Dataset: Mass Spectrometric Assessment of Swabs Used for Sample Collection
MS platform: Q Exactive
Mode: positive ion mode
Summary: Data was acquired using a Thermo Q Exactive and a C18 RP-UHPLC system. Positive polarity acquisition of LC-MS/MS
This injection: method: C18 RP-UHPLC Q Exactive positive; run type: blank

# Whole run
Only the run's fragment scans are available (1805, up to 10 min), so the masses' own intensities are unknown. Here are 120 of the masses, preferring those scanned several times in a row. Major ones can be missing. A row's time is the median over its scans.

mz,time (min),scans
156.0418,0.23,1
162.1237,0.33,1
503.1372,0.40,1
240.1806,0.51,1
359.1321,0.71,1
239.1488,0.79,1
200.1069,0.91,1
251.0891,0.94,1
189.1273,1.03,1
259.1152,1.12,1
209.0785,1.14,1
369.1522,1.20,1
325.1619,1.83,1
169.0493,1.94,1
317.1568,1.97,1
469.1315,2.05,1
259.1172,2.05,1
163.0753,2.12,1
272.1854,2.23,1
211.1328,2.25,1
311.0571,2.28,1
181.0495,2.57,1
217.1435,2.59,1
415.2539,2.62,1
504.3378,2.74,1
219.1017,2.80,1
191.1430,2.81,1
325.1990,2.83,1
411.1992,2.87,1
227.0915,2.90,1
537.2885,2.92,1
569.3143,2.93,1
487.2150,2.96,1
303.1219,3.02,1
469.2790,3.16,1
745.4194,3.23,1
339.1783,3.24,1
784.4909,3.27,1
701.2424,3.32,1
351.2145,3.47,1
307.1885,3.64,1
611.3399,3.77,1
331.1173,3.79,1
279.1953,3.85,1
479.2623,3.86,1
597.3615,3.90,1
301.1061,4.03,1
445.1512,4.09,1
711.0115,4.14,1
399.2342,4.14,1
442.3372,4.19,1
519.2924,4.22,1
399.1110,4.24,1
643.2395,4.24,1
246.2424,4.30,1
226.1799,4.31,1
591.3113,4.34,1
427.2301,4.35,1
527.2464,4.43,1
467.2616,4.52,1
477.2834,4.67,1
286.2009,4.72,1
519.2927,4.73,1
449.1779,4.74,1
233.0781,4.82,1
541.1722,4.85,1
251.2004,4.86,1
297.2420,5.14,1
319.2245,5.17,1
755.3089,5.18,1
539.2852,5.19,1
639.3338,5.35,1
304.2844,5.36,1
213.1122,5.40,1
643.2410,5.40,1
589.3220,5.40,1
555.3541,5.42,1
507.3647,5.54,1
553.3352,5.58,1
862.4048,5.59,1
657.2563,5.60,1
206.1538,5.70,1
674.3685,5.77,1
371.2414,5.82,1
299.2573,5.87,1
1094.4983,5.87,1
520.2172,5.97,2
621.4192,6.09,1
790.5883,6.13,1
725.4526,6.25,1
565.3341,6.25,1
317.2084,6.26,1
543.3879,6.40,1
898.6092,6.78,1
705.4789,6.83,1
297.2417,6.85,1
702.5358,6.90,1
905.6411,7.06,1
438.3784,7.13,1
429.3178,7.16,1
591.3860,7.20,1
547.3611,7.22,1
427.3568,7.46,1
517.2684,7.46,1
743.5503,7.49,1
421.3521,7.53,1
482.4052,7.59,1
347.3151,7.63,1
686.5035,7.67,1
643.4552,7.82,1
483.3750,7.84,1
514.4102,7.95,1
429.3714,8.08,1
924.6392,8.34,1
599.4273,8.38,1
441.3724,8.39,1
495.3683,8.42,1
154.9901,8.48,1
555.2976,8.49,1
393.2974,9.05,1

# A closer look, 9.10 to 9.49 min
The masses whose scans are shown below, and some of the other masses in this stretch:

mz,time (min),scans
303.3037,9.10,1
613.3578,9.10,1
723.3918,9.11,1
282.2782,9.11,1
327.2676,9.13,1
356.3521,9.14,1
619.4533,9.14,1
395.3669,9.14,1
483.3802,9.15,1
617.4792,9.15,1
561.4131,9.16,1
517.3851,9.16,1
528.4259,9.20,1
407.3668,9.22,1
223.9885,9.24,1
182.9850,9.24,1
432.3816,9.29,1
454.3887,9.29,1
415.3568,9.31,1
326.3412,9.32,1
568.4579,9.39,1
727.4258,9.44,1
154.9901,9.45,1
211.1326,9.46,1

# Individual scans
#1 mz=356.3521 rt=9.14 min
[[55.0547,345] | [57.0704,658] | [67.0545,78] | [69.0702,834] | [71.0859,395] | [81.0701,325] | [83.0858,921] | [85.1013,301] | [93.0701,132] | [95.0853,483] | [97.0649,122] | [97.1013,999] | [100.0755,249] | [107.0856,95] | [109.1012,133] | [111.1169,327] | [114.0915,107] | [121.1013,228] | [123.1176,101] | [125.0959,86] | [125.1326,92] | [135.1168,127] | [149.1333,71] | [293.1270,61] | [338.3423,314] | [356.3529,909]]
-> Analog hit: FA 22:1 | [M+H]+ | delta +17.0265 | +H3N. Ion formula C22H46NO2+. Likely change: ammonia added, most simply the ammonium adduct of the same compound. The scaffold is a hypothesis.
Fragment ions: 55.0547 C4H7+; 57.0704 C4H9+; 67.0545 C5H7+; 69.0702 C5H9+; 71.0859 C5H11+; 81.0701 C6H9+; 83.0858 C6H11+; 85.1013 C6H13+; 93.0701 C7H9+; 95.0853 C7H11+; 97.0649 C6H9O+; 97.1013 C7H13+; 100.0755 C5H10NO+; 107.0856 C8H11+; 109.1012 C8H13+; 111.1169 C8H15+; 114.0915 C6H12NO+; 121.1013 C9H13+; 123.1176 C9H15+; 125.1326 C9H17+; 135.1168 C10H15+; 149.1333 C11H17+; 338.3423 C22H44NO+; 356.3529 precursor

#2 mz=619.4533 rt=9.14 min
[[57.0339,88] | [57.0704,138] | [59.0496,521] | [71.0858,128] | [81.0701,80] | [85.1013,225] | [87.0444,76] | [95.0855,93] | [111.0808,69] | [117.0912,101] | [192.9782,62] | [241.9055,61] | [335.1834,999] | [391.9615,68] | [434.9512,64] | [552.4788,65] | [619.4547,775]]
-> By mass alone: 117.0912 C6H13O2+, 111.0808 C7H11O+, 95.0855 C7H11+, 87.0444 C4H7O2+, 85.1013 C6H13+, 81.0701 C6H9+, 71.0858 C5H11+, 59.0496 C3H7O+, 57.0704 C4H9+, 57.0339 C3H5O+. Ranked ion formulas (unconfirmed): C35H64NaO7+, score 0.40.

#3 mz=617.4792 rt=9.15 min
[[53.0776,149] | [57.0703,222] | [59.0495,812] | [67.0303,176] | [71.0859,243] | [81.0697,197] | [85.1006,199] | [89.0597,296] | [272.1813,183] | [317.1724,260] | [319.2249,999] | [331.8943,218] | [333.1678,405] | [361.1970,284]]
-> By mass alone: 89.0597 C4H9O2+, 85.1006 C6H13+, 81.0697 C6H9+, 71.0859 C5H11+, 59.0495 C3H7O+, 57.0703 C4H9+.

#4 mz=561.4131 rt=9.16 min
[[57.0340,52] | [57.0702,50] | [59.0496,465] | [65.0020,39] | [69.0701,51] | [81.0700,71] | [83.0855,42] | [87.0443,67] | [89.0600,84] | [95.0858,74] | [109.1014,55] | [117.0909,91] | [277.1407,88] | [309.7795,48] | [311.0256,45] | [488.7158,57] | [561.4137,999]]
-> Ranked ion formulas (unconfirmed): C34H57O6+, score 0.62. If C34H57O6+: assigned ions: 117.0909 C6H13O2+, 109.1014 C8H13+, 95.0858 C7H11+, 87.0443 C4H7O2+, 83.0855 C6H11+, 81.0700 C6H9+, 69.0701 C5H9+, 65.0020 C4HO+, 59.0496 C3H7O+, 57.0702 C4H9+, 57.0340 C3H5O+.

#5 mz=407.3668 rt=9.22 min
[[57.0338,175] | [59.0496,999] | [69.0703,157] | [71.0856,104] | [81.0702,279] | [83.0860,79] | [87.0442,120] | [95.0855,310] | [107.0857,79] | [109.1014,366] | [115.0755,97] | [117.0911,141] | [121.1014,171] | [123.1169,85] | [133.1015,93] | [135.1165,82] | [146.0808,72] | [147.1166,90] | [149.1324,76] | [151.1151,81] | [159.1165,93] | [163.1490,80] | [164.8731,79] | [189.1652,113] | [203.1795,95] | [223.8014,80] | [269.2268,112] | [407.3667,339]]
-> Ion formula probably C30H47+. The call may need more than this one scan.

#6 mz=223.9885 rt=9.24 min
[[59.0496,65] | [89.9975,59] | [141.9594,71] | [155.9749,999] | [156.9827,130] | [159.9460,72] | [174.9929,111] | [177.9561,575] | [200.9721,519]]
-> Likely inorganic or metal-containing ion. (p = 0.80)

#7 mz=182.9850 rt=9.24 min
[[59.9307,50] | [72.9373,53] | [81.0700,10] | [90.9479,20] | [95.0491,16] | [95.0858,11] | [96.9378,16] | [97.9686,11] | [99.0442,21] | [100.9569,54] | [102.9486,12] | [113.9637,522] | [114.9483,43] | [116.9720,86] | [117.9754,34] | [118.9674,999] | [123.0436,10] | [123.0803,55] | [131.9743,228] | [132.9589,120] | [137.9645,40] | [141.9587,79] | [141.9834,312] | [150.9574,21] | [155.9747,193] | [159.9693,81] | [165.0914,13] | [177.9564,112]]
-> Likely inorganic or metal-containing ion. (p = 0.80)

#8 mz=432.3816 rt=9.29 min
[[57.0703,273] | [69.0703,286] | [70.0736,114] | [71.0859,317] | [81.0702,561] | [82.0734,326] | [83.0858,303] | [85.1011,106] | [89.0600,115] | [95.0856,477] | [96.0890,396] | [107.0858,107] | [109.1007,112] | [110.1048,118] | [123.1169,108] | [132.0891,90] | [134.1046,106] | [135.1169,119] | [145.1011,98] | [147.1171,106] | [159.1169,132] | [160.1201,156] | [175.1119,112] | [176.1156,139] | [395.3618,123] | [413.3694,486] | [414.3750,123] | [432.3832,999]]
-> By mass alone: 159.1169 C12H15+, 147.1171 C11H15+, 145.1011 C11H13+, 135.1169 C10H15+, 123.1169 C9H15+, 109.1007 C8H13+, 107.0858 C8H11+, 95.0856 C7H11+, 89.0600 C4H9O2+, 85.1011 C6H13+, 83.0858 C6H11+, 81.0702 C6H9+, 71.0859 C5H11+, 69.0703 C5H9+, 57.0703 C4H9+.

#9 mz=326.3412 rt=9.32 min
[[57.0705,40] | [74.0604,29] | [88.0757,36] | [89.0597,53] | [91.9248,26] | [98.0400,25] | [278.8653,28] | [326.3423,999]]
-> Composition C21H44NO+; not identified further. This scan alone may not settle the call.

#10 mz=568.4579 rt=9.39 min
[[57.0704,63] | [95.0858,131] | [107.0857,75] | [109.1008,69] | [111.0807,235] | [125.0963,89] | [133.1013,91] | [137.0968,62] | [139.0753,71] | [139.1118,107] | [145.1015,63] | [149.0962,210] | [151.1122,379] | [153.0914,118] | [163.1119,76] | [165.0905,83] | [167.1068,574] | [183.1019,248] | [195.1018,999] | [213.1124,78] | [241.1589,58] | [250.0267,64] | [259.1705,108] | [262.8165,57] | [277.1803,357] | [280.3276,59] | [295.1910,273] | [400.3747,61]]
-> Ion C33H62NO6+, likely [M+NH4]+ of C33H58O6; structure open. (p = 0.94).
Fragment ions: 57.0704 C4H9+; 95.0858 C7H11+; 107.0857 C8H11+; 109.1008 C8H13+; 111.0807 C7H11O+; 133.1013 C10H13+; 137.0968 C9H13O+; 139.0753 C8H11O2+; 139.1118 C9H15O+; 145.1015 C11H13+; 149.0962 C10H13O+; 151.1122 C10H15O+; 153.0914 C9H13O2+; 163.1119 C11H15O+; 165.0905 C10H13O2+; 167.1068 C10H15O2+; 183.1019 C10H15O3+; 195.1018 C11H15O3+; 213.1124 C11H17O4+; 241.1589 C17H21O+; 259.1705 C17H23O2+; 277.1803 C17H25O3+; 295.1910 C17H27O4+

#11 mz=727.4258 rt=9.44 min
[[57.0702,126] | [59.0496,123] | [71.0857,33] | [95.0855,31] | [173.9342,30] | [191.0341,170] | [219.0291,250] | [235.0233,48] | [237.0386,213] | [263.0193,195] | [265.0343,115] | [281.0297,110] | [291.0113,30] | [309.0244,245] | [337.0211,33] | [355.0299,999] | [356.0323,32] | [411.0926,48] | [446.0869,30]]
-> Ranked ion formulas (unconfirmed): C38H63O13+, score 0.73. Top candidate: [M+H]+ of C38H62O13. If C38H63O13+: fragments: 355.0299 C14H11O11+, 309.0244 C13H9O9+, 281.0297 C12H9O8+, 265.0343 C12H9O7+, 263.0193 C12H7O7+, 237.0386 C11H9O6+, 235.0233 C11H7O6+, 219.0291 C11H7O5+, 191.0341 C10H7O4+, 59.0496 C3H7O+, 57.0702 C4H9+.

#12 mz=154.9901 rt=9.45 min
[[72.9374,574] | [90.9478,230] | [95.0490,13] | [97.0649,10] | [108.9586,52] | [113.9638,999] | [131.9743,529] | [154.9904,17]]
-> Likely inorganic or metal-containing ion. (p = 0.80)

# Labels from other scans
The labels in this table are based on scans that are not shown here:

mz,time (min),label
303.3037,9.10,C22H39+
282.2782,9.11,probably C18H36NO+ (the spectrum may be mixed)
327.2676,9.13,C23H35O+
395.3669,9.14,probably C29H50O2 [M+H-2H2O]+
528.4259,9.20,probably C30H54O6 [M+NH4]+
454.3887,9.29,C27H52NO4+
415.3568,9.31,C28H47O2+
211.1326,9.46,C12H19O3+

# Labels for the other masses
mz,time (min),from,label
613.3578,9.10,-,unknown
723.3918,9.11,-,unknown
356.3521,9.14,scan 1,C22H46NO2+
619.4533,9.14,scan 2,unknown
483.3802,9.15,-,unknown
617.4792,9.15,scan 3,unknown
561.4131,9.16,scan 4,unknown
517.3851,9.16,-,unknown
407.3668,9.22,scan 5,tentatively C30H47+
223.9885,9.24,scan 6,probably an inorganic or metal-containing ion
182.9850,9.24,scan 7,probably an inorganic or metal-containing ion
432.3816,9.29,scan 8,unknown
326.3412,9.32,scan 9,probably C21H44NO+
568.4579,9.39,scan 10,probably C33H58O6 [M+NH4]+
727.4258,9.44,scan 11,unknown
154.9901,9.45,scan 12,probably an inorganic or metal-containing ion